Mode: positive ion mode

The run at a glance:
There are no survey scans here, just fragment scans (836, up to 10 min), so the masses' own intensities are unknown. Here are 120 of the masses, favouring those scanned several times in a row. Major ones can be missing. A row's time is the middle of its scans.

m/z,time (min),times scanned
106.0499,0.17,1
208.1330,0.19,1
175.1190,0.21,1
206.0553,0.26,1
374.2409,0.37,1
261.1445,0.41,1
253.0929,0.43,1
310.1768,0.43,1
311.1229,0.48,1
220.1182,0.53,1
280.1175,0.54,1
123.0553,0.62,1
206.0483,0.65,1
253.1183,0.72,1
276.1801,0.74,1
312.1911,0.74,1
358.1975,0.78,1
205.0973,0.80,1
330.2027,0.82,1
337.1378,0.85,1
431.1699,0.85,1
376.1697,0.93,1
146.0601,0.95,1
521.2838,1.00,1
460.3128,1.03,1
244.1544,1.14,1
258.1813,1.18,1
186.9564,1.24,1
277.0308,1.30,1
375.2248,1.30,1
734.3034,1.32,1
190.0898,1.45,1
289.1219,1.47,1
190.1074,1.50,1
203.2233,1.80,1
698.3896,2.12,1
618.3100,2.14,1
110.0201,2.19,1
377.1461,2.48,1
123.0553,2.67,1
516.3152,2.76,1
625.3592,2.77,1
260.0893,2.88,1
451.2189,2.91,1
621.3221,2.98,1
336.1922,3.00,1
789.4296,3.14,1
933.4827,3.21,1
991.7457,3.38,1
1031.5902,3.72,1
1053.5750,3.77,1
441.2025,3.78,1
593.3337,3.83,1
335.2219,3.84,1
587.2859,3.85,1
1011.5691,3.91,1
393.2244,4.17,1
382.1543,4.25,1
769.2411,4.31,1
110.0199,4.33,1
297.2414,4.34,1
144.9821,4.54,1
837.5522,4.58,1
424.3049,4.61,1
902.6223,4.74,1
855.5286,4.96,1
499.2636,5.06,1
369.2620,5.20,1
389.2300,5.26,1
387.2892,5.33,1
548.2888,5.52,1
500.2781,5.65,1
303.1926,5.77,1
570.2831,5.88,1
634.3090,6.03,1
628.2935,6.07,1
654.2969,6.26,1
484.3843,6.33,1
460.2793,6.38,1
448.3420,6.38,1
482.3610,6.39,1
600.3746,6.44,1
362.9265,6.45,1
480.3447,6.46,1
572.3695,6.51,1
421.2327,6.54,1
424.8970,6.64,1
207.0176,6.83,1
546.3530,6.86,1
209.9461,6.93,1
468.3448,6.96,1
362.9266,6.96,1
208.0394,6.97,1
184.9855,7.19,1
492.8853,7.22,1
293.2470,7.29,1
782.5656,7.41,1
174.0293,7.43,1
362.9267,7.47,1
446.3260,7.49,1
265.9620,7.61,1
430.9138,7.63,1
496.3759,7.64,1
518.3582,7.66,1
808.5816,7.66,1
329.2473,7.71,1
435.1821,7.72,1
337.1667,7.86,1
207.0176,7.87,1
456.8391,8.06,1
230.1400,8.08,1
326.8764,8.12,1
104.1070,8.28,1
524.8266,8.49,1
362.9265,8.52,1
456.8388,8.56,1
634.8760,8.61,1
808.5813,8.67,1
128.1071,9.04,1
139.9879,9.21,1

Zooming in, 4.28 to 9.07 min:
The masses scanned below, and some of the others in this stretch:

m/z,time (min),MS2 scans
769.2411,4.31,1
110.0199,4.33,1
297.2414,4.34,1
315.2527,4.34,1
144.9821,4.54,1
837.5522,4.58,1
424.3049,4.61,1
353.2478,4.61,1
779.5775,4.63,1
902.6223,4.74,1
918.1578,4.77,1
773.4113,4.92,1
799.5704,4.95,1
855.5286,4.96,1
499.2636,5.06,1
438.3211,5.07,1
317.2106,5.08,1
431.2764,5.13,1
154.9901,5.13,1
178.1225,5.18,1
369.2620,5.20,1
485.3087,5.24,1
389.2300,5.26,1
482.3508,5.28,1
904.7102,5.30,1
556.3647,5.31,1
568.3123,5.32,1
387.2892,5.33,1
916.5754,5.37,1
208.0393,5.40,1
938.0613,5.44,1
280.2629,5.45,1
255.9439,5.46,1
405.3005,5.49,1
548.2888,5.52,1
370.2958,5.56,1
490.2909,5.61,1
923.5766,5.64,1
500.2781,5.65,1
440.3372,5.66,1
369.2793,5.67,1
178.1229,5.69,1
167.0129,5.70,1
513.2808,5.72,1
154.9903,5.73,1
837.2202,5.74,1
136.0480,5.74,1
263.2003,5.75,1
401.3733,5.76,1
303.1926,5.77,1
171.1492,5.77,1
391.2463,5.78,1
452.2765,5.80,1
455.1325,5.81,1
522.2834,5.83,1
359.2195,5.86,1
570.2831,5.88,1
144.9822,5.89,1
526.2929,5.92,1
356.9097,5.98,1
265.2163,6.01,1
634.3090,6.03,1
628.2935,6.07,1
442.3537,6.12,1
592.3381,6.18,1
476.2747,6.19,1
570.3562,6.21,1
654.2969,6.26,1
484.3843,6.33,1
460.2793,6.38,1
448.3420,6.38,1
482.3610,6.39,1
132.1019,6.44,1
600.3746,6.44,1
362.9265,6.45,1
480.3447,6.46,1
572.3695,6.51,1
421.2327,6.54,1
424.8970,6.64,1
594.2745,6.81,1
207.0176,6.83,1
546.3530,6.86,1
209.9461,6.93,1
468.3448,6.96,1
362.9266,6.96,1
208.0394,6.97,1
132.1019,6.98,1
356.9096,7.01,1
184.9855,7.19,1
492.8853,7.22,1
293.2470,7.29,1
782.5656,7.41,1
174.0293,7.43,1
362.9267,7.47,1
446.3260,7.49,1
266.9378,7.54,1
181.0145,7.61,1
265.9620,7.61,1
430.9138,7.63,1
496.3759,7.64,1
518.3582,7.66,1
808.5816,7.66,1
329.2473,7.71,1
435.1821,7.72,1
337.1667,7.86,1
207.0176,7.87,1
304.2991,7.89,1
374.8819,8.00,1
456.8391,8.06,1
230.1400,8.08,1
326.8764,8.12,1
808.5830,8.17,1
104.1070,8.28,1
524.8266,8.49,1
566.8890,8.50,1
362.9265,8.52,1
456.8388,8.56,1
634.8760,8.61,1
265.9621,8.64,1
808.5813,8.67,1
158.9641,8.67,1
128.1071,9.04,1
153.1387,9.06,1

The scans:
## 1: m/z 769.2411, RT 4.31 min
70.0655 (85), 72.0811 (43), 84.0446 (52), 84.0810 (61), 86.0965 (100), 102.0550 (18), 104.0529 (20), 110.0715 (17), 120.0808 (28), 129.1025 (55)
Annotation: Low-mass fragments fit 129.1025 C6H13N2O+, 120.0808 C8H10N+, 110.0715 C5H8N3+, 102.0550 C4H8NO2+, 86.0965 C5H12N+, 84.0810 C5H10N+, 84.0446 C4H6NO+, 72.0811 C4H10N+, 70.0655 C4H8N+. Commonly read as 120.0808 (phenylalanine immonium), 110.0715 (histidine immonium), 86.0965 (leucine or isoleucine immonium), though other structures fit.

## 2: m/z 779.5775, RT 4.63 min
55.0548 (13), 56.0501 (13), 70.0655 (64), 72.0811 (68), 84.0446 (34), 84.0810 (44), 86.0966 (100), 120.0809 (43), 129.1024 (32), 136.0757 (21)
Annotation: Low-mass fragments fit 136.0757 C8H10NO+, 129.1024 C6H13N2O+, 120.0809 C8H10N+, 86.0966 C5H12N+, 84.0810 C5H10N+, 84.0446 C4H6NO+, 72.0811 C4H10N+, 70.0655 C4H8N+, 56.0501 C3H6N+, 55.0548 C4H7+. Commonly read as 136.0757 (tyrosine immonium), 120.0809 (phenylalanine immonium), 86.0966 (leucine or isoleucine immonium), though other structures fit.

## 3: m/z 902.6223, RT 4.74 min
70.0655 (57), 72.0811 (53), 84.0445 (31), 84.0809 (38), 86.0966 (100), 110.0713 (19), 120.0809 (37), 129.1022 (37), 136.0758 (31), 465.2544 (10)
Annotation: Low-mass fragments fit 136.0758 C8H10NO+, 129.1022 C6H13N2O+, 120.0809 C8H10N+, 110.0713 C5H8N3+, 86.0966 C5H12N+, 84.0809 C5H10N+, 84.0445 C4H6NO+, 72.0811 C4H10N+, 70.0655 C4H8N+. Commonly read as 136.0758 (tyrosine immonium), 120.0809 (phenylalanine immonium), 110.0713 (histidine immonium), though other structures fit.

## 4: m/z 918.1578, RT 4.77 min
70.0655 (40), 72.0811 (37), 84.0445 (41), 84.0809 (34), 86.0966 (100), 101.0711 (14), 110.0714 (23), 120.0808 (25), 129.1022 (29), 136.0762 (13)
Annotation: Low-mass fragments fit 136.0762 C8H10NO+, 129.1022 C6H13N2O+, 120.0808 C8H10N+, 110.0714 C5H8N3+, 101.0711 C4H9N2O+, 86.0966 C5H12N+, 84.0809 C5H10N+, 84.0445 C4H6NO+, 72.0811 C4H10N+, 70.0655 C4H8N+. Commonly read as 120.0808 (phenylalanine immonium), 110.0714 (histidine immonium), 86.0966 (leucine or isoleucine immonium), though other structures fit.

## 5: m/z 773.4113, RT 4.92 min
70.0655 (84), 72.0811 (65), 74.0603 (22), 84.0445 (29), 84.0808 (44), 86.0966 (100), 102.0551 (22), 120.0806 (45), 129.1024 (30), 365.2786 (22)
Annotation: Low-mass fragments fit 129.1024 C6H13N2O+, 120.0806 C8H10N+, 102.0551 C4H8NO2+, 86.0966 C5H12N+, 84.0808 C5H10N+, 84.0445 C4H6NO+, 74.0603 C3H8NO+, 72.0811 C4H10N+, 70.0655 C4H8N+. Commonly read as 120.0806 (phenylalanine immonium), 86.0966 (leucine or isoleucine immonium), 84.0808 (lysine or pipecolate immonium), though other structures fit.

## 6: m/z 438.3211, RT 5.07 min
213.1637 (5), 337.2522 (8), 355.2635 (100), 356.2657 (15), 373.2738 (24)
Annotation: Best ion formula, uncertain: C25H44NO5+.
Annotated peaks: 213.1637 C16H21+ | 337.2522 C24H33O+ | 355.2635 C24H35O2+ | 373.2738 C24H37O3+

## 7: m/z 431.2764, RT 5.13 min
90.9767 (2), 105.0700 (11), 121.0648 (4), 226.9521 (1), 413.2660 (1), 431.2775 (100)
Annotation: Tentatively cholic acid, CC(CCC(=O)O)C1CCC2C3C(O)CC4CC(O)CCC4(C)C3CC(O)C12C or a related isomer (C24H40O5, [M+Na]+). This scan alone may not settle the call.
Annotated peaks: 105.0700 C8H9+ | 121.0648 C8H9O+ | 413.2660 C24H38NaO4+ (H2O lost) | 431.2775 precursor
Chance of each structure for C24H40O5 [M+Na]+: cholic acid, CC(CCC(=O)O)C1CCC2C3C(O)CC4CC(O)CCC4(C)C3CC(O)C12C 9% | Muricholic acid, CC(CCC(=O)O)C1CCC2C3C(O)C(O)C4CC(O)CCC4(C)C3CCC12C 7% | 6a,12a-Dihydroxylithocholic acid, CC(CCC(=O)O)C1CCC2C3CC(O)C4CC(O)CCC4(C)C3CC(O)C12C 6% | 3alpha,11beta,12beta-Trihydroxy-5beta-cholan-24-oic Acid, CC(CCC(=O)O)C1CCC2C3CCC4CC(O)CCC4(C)C3C(O)C(O)C12C 5% | 1,3,12-Trihydroxycholan-24-oic acid, CC(CCC(=O)O)C1CCC2C3CCC4CC(O)CC(O)C4(C)C3CC(O)C12C 4% | not listed 69%

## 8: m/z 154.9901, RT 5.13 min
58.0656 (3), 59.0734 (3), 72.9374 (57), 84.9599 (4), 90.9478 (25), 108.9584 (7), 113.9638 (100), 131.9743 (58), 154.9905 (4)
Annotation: Reads as inorganic or metal-containing ion.

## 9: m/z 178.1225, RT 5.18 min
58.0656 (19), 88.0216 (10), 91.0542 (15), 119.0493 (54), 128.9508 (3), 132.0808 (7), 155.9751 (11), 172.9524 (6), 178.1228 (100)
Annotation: Composition C11H16NO+; not identified further.
Annotated peaks: 58.0656 C3H8N+ | 91.0542 C7H7+ (C4H9NO lost) | 119.0493 C8H7O+ (C3H9N lost) | 132.0808 C9H10N+ (C2H6O lost) | 178.1228 precursor
Chance of each structure for C11H16NO [M]+: (3-formylphenyl)methyl-trimethylazanium, C[N+](C)(C)Cc1cccc(C=O)c1 34% | (2-formylphenyl)methyl-trimethylazanium, C[N+](C)(C)Cc1ccccc1C=O 27% | trimethyl(phenacyl)azanium, C[N+](C)(C)CC(=O)c1ccccc1 16% | (4-formylphenyl)methyl-trimethylazanium, C[N+](C)(C)Cc1ccc(C=O)cc1 4% | not listed 19%

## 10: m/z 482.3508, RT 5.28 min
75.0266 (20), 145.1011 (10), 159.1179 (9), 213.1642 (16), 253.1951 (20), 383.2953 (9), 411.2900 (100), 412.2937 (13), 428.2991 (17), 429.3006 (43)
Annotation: Likely formula C27H44O6 ([M+NH4]+, ion C27H48NO6+). Likely class: Steroids and steroid derivatives.
Annotated peaks: 145.1011 C11H13+ | 159.1179 C12H15+ | 213.1642 C16H21+ | 253.1951 C19H25+ | 383.2953 C26H39O2+ | 411.2900 C27H39O3+ | 428.2991 C23H42NO6+ (C4H6 lost) | 429.3006 C27H41O4+ (2 H2O + NH3 lost)

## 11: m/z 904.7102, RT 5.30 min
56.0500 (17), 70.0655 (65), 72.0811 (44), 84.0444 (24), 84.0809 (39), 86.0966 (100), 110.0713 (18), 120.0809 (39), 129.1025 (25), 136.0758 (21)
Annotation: Low-mass fragments fit 136.0758 C8H10NO+, 129.1025 C6H13N2O+, 120.0809 C8H10N+, 110.0713 C5H8N3+, 86.0966 C5H12N+, 84.0809 C5H10N+, 84.0444 C4H6NO+, 72.0811 C4H10N+, 70.0655 C4H8N+, 56.0500 C3H6N+. Commonly read as 136.0758 (tyrosine immonium), 120.0809 (phenylalanine immonium), 110.0713 (histidine immonium), though other structures fit.

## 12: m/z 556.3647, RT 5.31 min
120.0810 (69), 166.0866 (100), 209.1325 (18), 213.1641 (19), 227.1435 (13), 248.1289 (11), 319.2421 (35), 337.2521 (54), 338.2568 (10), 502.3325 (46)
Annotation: Putatively Phe-CA (C33H49NO6, [M+H]+): C12CC(O)C3(C)C(C(C)CCC(=O)NC(Cc4ccccc4)C(=O)O)CCC3C1C(O)CC1CC(O)CCC12C.
Annotated peaks: 120.0810 C8H10N+ phenylalanine immonium | 166.0866 C9H12NO2+ from *NC(Cc1ccccc1)C(=O)O | 209.1325 C16H17+ | 213.1641 C16H21+ | 227.1435 C16H19O+ | 248.1289 C14H18NO3+ from *C(C)CCC(=O)NC(Cc1ccccc1)C(=O)O | 319.2421 C24H31+ | 337.2521 C24H33O+ | 502.3325 C33H44NO3+ (3 H2O lost)

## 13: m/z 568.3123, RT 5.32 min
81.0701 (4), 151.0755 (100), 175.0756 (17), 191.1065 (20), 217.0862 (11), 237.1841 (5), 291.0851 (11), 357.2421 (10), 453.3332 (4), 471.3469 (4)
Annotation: Likely formula C29H42O10 ([M+NH4]+, ion C29H46NO10+).
Annotated peaks: 151.0755 C9H11O2+ | 175.0756 C11H11O2+ | 191.1065 C12H15O2+ | 217.0862 C13H13O3+ | 237.1841 C15H25O2+ | 357.2421 C23H33O3+

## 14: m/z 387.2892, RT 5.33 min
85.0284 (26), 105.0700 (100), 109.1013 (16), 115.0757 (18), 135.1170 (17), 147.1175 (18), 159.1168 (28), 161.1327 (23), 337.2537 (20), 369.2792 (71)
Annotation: Composition C25H39O3+; not identified further. Likely class: Steroids and steroid derivatives.
Annotated peaks: 85.0284 C4H5O2+ | 105.0700 C8H9+ | 109.1013 C8H13+ | 115.0757 C6H11O2+ | 135.1170 C10H15+ | 147.1175 C11H15+ | 159.1168 C12H15+ | 161.1327 C12H17+ | 337.2537 C24H33O+ | 369.2792 C25H37O2+ (H2O lost)

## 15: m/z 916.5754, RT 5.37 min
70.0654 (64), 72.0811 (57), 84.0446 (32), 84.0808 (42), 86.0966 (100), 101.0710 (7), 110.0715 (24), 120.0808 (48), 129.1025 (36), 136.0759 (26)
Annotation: Low-mass fragments fit 136.0759 C8H10NO+, 129.1025 C6H13N2O+, 120.0808 C8H10N+, 101.0710 C4H9N2O+, 86.0966 C5H12N+, 84.0808 C5H10N+, 84.0446 C4H6NO+, 72.0811 C4H10N+, 70.0654 C4H8N+. Commonly read as 136.0759 (tyrosine immonium), 120.0808 (phenylalanine immonium), 86.0966 (leucine or isoleucine immonium), though other structures fit.

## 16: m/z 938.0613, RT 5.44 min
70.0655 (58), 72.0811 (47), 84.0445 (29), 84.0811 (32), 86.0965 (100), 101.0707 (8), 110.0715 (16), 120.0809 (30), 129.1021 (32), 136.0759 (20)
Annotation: Low-mass fragments fit 136.0759 C8H10NO+, 120.0809 C8H10N+, 110.0715 C5H8N3+, 101.0707 C4H9N2O+, 86.0965 C5H12N+, 84.0811 C5H10N+, 84.0445 C4H6NO+, 72.0811 C4H10N+, 70.0655 C4H8N+. Commonly read as 136.0759 (tyrosine immonium), 120.0809 (phenylalanine immonium), 110.0715 (histidine immonium), though other structures fit.

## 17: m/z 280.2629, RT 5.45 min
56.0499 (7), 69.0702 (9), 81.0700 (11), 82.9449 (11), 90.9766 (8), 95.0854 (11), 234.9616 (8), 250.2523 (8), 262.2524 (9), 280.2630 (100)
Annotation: Composition C18H34NO+; not identified further.
Annotated peaks: 56.0499 C3H6N+ | 69.0702 C5H9+ | 81.0700 C6H9+ | 95.0854 C7H11+ | 250.2523 C17H32N+ (CH2O lost) | 262.2524 C18H32N+ (H2O lost) | 280.2630 precursor

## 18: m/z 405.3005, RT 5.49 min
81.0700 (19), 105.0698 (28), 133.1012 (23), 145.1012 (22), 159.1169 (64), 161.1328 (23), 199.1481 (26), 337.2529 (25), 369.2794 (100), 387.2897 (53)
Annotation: C25H40O4, [M+H]+: COC(=O)CCC(C)C1CCC2C3CC(=O)C4CC(O)CCC4(C)C3CCC12C or an isomer (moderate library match).
Annotated peaks: 81.0700 C6H9+ | 105.0698 C8H9+ | 133.1012 C10H13+ | 145.1012 C11H13+ | 159.1169 C12H15+ | 161.1328 C12H17+ | 199.1481 C15H19+ | 337.2529 C24H33O+ | 369.2794 C25H37O2+ (2 H2O lost) | 387.2897 C25H39O3+ (H2O lost)

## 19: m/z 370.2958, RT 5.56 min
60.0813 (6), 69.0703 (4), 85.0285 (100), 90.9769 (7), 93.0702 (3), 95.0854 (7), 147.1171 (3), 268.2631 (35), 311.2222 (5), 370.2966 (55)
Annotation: [M+H]+ of CAR 14:1, C21H39NO4 (rule-based lipid annotation).
Annotated peaks: 60.0813 C3H10N+ | 85.0285 C4H5O2+ | 95.0854 C7H11+ | 268.2631 C17H34NO+ | 311.2222 C18H31O4+ (C3H9N lost) | 370.2966 precursor

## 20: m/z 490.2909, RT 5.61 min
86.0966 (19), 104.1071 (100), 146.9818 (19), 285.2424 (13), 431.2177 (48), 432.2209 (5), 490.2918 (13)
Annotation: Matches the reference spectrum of LPC 14:0: C22H46NO7P, ion [M+Na]+. The spectrum gives chain length, not branching or attachment site. Compound class: lysophosphatidylcholine.
Annotated peaks: 86.0966 C5H12N+ | 104.1071 C5H14NO+ | 146.9818 C2H5NaO4P+ | 285.2424 C17H33O3+ | 431.2177 C19H37NaO7P+ (C3H9N lost) | 490.2918 precursor

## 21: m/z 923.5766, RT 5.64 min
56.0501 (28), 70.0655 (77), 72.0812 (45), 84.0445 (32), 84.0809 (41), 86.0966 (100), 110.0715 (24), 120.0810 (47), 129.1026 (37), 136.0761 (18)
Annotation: Low-mass fragments fit 136.0761 C8H10NO+, 129.1026 C6H13N2O+, 120.0810 C8H10N+, 110.0715 C5H8N3+, 86.0966 C5H12N+, 84.0809 C5H10N+, 84.0445 C4H6NO+, 72.0812 C4H10N+, 70.0655 C4H8N+, 56.0501 C3H6N+. Commonly read as 136.0761 (tyrosine immonium), 120.0810 (phenylalanine immonium), 110.0715 (histidine immonium), though other structures fit.

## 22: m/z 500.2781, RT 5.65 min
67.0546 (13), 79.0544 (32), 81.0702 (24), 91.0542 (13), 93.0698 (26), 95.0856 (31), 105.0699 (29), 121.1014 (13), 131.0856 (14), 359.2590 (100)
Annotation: Level 3: LPE 20:5 | C25H42NO7P | [M+H]+.
Annotated peaks: 67.0546 C5H7+ | 79.0544 C6H7+ | 81.0702 C6H9+ | 91.0542 C7H7+ | 93.0698 C7H9+ | 95.0856 C7H11+ | 105.0699 C8H9+ | 121.1014 C9H13+ | 131.0856 C10H11+ | 359.2590 C23H35O3+

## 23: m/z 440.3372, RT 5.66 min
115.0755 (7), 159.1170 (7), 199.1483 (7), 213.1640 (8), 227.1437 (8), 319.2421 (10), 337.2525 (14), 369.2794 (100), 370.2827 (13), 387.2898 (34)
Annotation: [M+NH4]+ of C25H42O5. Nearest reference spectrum Cholic Acid, Methyl Ester, COC(=O)CCC(C)C1CCC2C3C(O)CC4CC(O)CCC4(C)C3CC(O)C12C; the fit is partial, so an isomer is as likely. Belongs to Lipids and lipid-like molecules > Steroids and steroid derivatives.
Annotated peaks: 115.0755 C6H11O2+ | 159.1170 C12H15+ | 199.1483 C15H19+ | 213.1640 C16H21+ | 337.2525 C24H33O+ | 369.2794 C25H37O2+ | 387.2898 C25H39O3+ (2 H2O + NH3 lost)

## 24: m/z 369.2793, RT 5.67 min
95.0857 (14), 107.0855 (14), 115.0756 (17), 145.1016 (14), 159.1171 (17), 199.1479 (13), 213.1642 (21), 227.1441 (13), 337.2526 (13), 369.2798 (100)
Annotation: Composition C25H37O2+; not identified further. Likely class: Steroids and steroid derivatives.
Annotated peaks: 95.0857 C7H11+ | 107.0855 C8H11+ | 115.0756 C6H11O2+ | 145.1016 C11H13+ | 159.1171 C12H15+ | 199.1479 C15H19+ | 213.1642 C16H21+ | 227.1441 C16H19O+ | 337.2526 C24H33O+ (CH4O lost) | 369.2798 precursor

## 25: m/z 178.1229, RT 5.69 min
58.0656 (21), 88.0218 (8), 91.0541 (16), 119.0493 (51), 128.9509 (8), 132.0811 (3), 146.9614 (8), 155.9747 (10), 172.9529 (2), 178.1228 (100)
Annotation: Composition C11H16NO+; not identified further.
Annotated peaks: 58.0656 C3H8N+ | 91.0541 C7H7+ (C4H9NO lost) | 119.0493 C8H7O+ (C3H9N lost) | 132.0811 C9H10N+ (C2H6O lost) | 178.1228 precursor
Chance of each structure for C11H16NO [M]+: (3-formylphenyl)methyl-trimethylazanium, C[N+](C)(C)Cc1cccc(C=O)c1 34% | (2-formylphenyl)methyl-trimethylazanium, C[N+](C)(C)Cc1ccccc1C=O 27% | trimethyl(phenacyl)azanium, C[N+](C)(C)CC(=O)c1ccccc1 16% | (4-formylphenyl)methyl-trimethylazanium, C[N+](C)(C)Cc1ccc(C=O)cc1 4% | not listed 19%

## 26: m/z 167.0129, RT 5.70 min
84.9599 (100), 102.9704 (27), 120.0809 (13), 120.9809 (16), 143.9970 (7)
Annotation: Likely calcium adduct ion: CaC5H7N2O2+.

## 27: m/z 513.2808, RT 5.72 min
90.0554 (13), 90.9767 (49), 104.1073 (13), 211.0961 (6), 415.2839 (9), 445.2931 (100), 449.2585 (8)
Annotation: Low-mass fragments fit 104.1073 C5H14NO+, 90.0554 C3H8NO2+.

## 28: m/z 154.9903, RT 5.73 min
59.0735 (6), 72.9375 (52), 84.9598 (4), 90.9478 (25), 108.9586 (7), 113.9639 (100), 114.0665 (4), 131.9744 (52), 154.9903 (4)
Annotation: Reads as inorganic or metal-containing ion.

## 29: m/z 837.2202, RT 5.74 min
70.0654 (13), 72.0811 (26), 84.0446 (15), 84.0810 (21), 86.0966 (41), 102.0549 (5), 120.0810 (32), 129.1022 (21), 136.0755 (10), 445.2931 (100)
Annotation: Low-mass fragments fit 120.0810 C8H10N+, 102.0549 C4H8NO2+, 86.0966 C5H12N+, 84.0810 C5H10N+, 84.0446 C4H6NO+, 72.0811 C4H10N+, 70.0654 C4H8N+. Commonly read as 120.0810 (phenylalanine immonium), 86.0966 (leucine or isoleucine immonium), 84.0810 (lysine or pipecolate immonium), though other structures fit.

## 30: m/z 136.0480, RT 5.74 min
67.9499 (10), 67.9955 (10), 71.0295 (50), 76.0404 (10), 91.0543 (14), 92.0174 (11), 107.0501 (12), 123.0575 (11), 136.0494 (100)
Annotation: Best ion formula, uncertain: C4H7N3NaO+. Another ion of the same compound would help confirm this.

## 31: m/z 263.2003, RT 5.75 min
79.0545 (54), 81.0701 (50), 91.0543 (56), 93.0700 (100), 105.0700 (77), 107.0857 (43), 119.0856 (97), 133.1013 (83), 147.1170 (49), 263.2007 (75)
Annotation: Composition C17H27O2+; not identified further.
Annotated peaks: 79.0545 C6H7+ | 81.0701 C6H9+ | 91.0543 C7H7+ | 93.0700 C7H9+ | 105.0700 C8H9+ | 107.0857 C8H11+ | 119.0856 C9H11+ | 133.1013 C10H13+ | 147.1170 C11H15+ | 263.2007 precursor

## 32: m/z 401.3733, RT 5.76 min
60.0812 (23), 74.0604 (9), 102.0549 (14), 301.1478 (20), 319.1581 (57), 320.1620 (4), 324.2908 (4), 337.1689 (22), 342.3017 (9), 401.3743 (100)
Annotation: Best ion formula, uncertain: C23H49N2O3+. This scan alone may not settle the call.

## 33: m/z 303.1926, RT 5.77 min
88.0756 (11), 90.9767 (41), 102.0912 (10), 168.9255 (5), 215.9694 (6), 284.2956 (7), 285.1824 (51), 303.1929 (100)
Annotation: Best ion formula, uncertain: C17H28NaO3+. This scan alone may not settle the call.

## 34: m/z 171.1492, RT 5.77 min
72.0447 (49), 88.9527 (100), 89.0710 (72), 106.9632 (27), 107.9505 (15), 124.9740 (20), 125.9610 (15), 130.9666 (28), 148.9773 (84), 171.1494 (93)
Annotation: Likely formula C9H18N2O ([M+H]+, ion C9H19N2O+). Some main peaks are unassigned, so the spectrum may be mixed.

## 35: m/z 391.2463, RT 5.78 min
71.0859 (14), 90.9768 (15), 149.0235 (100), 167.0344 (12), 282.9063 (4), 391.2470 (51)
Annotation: Best ion formula, uncertain: C21H36NaO5+. Another ion of the same compound would help confirm this.
Annotated peaks: 71.0859 C5H11+ | 149.0235 C8H5O3+ | 167.0344 C8H7O4+ | 391.2470 precursor

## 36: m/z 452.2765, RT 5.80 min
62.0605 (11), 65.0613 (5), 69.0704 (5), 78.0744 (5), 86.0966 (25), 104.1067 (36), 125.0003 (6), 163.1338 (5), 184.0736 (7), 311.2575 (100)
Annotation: Composition C21H43NO7P+; not identified further. Likely class: Glycerophospholipids.
Annotated peaks: 62.0605 C2H8NO+ | 69.0704 C5H9+ | 86.0966 C5H12N+ | 104.1067 C5H14NO+ | 125.0003 C2H6O4P+ | 163.1338 C8H19O3+ | 184.0736 C5H15NO4P+ | 311.2575 C19H35O3+

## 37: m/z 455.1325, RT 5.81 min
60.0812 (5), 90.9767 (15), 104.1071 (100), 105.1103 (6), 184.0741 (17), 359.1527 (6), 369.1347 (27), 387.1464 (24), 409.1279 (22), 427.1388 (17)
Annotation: Mass differences fit CO to 427.1388, CH2O2 to 409.1279. Low-mass fragments fit 104.1071 C5H14NO+. Commonly read as 104.1071 (choline), though other structures fit. Ranked ion formulas (unconfirmed): C23H20N4NaO5+ 0.19.

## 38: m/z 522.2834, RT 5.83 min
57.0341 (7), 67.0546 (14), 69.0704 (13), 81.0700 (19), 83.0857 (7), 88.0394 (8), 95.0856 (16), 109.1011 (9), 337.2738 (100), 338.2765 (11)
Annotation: Composition C24H45NO9P+; not identified further. Likely class: Glycerophospholipids.
Annotated peaks: 57.0341 C3H5O+ | 67.0546 C5H7+ | 69.0704 C5H9+ | 81.0700 C6H9+ | 83.0857 C6H11+ | 88.0394 C3H6NO2+ | 95.0856 C7H11+ | 109.1011 C8H13+ | 337.2738 C21H37O3+

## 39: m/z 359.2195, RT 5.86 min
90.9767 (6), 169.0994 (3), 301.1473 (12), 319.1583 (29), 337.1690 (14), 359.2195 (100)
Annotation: Composition C20H32NaO4+; not identified further. Another ion of the same compound would help confirm this.

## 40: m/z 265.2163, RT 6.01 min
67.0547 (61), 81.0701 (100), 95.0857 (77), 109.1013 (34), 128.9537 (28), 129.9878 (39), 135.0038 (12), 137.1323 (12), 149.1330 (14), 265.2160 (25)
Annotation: Composition C17H29O2+; not identified further. Likely class: Fatty Acyls.
Annotated peaks: 67.0547 C5H7+ | 81.0701 C6H9+ | 95.0857 C7H11+ | 109.1013 C8H13+ | 137.1323 C10H17+ | 149.1330 C11H17+ | 265.2160 precursor

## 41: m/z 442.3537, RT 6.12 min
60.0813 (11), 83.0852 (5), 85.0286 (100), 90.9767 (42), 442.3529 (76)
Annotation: Composition C25H48NO5+; not identified further.
Annotated peaks: 60.0813 C3H10N+ | 83.0852 C6H11+ | 85.0286 C4H5O2+ | 442.3529 precursor

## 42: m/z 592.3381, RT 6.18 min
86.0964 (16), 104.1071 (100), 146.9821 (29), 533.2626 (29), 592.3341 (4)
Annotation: Probably LPC 22:5, C30H52NO7P, as [M+Na]+.
Annotated peaks: 86.0964 C5H12N+ | 104.1071 C5H14NO+ | 146.9821 C2H5NaO4P+ | 533.2626 C27H43NaO7P+ (C3H9N lost) | 592.3341 precursor

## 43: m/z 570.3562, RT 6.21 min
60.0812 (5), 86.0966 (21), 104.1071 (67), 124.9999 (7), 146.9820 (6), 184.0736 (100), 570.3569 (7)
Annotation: Appears at about the same time as scan 42, and the two masses fit one molecule, C30H52NO7P, as [M+Na]+ there and [M+H]+ here. So this ion is probably C30H53NO7P+.
Annotated peaks: 60.0812 C3H10N+ | 86.0966 C5H12N+ | 104.1071 C5H14NO+ | 124.9999 C2H6O4P+ | 184.0736 C5H15NO4P+ | 570.3569 precursor

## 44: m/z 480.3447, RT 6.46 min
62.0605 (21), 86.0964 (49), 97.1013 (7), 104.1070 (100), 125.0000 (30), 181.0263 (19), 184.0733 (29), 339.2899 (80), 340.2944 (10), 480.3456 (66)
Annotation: Tentative: LPC O-16:1 (C24H50NO6P, [M+H]+). The chain is known only by its carbons and double bonds.
Annotated peaks: 86.0964 C5H12N+ | 97.1013 C7H13+ | 104.1070 C5H14NO+ | 125.0000 C2H6O4P+ | 181.0263 C5H10O5P+ | 184.0733 C5H15NO4P+ | 339.2899 C21H39O3+ | 480.3456 precursor

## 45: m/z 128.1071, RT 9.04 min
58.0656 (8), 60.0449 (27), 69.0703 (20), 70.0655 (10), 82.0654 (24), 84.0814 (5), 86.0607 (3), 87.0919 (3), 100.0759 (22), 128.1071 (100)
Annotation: Composition C7H14NO+; not identified further.
Annotated peaks: 58.0656 C3H8N+ (C4H6O lost) | 60.0449 C2H6NO+ (C5H8 lost) | 69.0703 C5H9+ (C2H5NO lost) | 70.0655 C4H8N+ (C3H6O lost) | 82.0654 C5H8N+ (C2H6O lost) | 84.0814 C5H10N+ (C2H4O lost) | 86.0607 C4H8NO+ (C3H6 lost) | 100.0759 C5H10NO+ (C2H4 lost) | 128.1071 precursor
Chance of each structure for C7H13NO [M+H]+: N-cyclopentylacetamide, CC(=O)NC1CCCC1 11% | 2,4,4-trimethyl-5,6-dihydro-1,3-oxazine, CC1=NC(C)(C)CCO1 4% | not listed 85%

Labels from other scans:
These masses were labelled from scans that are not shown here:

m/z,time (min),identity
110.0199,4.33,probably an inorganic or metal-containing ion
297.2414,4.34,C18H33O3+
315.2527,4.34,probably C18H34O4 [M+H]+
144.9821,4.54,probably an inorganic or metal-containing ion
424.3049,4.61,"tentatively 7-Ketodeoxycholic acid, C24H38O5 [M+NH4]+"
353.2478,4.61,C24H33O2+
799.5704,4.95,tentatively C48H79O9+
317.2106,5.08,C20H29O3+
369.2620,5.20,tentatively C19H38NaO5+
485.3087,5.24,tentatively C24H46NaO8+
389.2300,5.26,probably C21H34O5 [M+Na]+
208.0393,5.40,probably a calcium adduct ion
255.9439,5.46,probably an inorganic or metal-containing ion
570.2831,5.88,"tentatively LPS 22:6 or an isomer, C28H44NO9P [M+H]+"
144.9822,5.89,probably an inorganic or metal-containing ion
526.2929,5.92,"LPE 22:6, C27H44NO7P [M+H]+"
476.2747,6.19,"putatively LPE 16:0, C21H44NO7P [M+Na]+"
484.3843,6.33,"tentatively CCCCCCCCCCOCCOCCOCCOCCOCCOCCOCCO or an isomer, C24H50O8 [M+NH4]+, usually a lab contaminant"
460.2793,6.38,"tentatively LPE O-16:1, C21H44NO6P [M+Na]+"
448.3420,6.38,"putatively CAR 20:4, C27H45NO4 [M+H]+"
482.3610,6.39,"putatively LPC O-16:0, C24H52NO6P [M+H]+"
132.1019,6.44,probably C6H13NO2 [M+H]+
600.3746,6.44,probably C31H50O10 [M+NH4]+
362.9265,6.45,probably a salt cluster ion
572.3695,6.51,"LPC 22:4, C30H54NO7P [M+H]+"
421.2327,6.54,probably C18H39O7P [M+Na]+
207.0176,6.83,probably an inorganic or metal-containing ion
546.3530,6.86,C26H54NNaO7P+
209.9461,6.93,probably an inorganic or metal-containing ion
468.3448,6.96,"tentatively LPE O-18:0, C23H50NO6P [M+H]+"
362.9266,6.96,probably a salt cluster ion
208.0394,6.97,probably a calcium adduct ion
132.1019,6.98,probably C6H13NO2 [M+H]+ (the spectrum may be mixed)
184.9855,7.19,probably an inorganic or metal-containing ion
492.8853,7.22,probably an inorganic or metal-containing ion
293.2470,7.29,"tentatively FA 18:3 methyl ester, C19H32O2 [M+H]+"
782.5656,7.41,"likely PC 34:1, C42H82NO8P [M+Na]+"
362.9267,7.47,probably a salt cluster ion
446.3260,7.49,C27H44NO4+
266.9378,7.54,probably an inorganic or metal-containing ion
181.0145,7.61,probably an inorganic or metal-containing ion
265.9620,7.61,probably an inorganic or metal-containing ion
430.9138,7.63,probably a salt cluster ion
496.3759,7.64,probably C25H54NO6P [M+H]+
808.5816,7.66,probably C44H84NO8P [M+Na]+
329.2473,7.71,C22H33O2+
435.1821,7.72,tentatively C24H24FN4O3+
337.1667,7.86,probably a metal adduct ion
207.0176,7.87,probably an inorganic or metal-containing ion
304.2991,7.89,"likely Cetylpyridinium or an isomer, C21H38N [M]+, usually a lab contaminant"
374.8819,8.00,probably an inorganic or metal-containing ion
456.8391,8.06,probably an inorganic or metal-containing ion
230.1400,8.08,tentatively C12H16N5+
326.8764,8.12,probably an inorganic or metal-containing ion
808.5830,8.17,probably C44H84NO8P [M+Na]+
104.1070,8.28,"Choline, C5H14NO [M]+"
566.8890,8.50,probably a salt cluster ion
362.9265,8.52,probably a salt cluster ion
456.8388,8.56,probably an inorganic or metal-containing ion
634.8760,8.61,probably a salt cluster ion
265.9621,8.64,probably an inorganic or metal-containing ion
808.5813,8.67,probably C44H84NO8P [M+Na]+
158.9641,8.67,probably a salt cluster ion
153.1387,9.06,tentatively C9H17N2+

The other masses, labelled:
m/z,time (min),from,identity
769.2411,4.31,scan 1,unknown
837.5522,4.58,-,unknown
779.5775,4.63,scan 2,unknown
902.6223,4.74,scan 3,unknown
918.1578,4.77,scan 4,unknown
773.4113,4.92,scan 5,unknown
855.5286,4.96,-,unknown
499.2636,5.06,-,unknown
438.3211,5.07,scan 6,tentatively C25H44NO5+
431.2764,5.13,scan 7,"tentatively cholic acid or an isomer, C24H40O5 [M+Na]+"
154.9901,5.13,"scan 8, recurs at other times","probably an inorganic or metal-containing ion (perhaps background, or a peak's tail)"
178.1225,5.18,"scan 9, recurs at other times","C11H16NO+ (perhaps background, or a peak's tail)"
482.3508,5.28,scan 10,probably C27H44O6 [M+NH4]+
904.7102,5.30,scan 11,unknown
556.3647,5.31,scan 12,"putatively Phe-CA, C33H49NO6 [M+H]+"
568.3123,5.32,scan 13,probably C29H42O10 [M+NH4]+
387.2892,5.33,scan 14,C25H39O3+
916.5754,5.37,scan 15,unknown
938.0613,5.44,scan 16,unknown
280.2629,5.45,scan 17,C18H34NO+
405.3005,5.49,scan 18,"tentatively COC(=O)CCC(C)C1CCC2C3CC(=O)C4CC(O)CCC4(C)C3CCC12C or an isomer, C25H40O4 [M+H]+"
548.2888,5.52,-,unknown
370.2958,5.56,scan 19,"CAR 14:1, C21H39NO4 [M+H]+"
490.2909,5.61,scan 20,"putatively LPC 14:0, C22H46NO7P [M+Na]+"
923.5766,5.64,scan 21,unknown
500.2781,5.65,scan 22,"LPE 20:5, C25H42NO7P [M+H]+"
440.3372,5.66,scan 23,"tentatively Cholic Acid, Methyl Ester or an isomer, C25H42O5 [M+NH4]+"
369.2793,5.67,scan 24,C25H37O2+
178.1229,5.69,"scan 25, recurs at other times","C11H16NO+ (perhaps background, or a peak's tail)"
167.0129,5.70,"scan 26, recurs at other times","probably a calcium adduct ion (perhaps background, or a peak's tail)"
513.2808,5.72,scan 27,unknown
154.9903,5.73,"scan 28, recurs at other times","probably an inorganic or metal-containing ion (perhaps background, or a peak's tail)"
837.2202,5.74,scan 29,unknown
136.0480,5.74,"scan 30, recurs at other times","tentatively C4H7N3NaO+ (perhaps background, or a peak's tail)"
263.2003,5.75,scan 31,C17H27O2+
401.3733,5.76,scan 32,tentatively C23H49N2O3+
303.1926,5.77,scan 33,tentatively C17H28NaO3+
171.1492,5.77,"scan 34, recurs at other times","probably C9H18N2O [M+H]+ (the spectrum may be mixed) (perhaps background, or a peak's tail)"
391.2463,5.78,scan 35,tentatively C21H36NaO5+
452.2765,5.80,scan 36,C21H43NO7P+
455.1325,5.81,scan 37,unknown
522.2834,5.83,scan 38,C24H45NO9P+
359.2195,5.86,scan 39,probably C20H32NaO4+
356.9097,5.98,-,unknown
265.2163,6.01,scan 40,C17H29O2+
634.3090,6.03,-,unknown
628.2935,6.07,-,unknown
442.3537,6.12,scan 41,C25H48NO5+
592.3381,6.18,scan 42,"likely LPC 22:5, C30H52NO7P [M+Na]+"
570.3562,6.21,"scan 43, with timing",probably [M+H]+ of the molecule that gives 592.3381 (likely LPC 22:5)
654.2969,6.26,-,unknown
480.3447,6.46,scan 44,"tentatively LPC O-16:1 or an isomer, C24H50NO6P [M+H]+"
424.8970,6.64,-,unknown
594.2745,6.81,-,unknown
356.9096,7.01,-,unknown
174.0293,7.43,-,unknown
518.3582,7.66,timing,probably [M+Na]+ of the molecule that gives 496.3759 (C25H54NO6P)
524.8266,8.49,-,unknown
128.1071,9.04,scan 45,C7H14NO+

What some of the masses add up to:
- At 6.18 min, 2 masses probably come from one molecule, likely LPC 22:5 (C30H52NO7P): 592.3381 [M+Na]+ and 570.3562 [M+H]+.
- At 7.64 min, 2 masses probably come from one molecule, C25H54NO6P: 496.3759 [M+H]+ and 518.3582 [M+Na]+.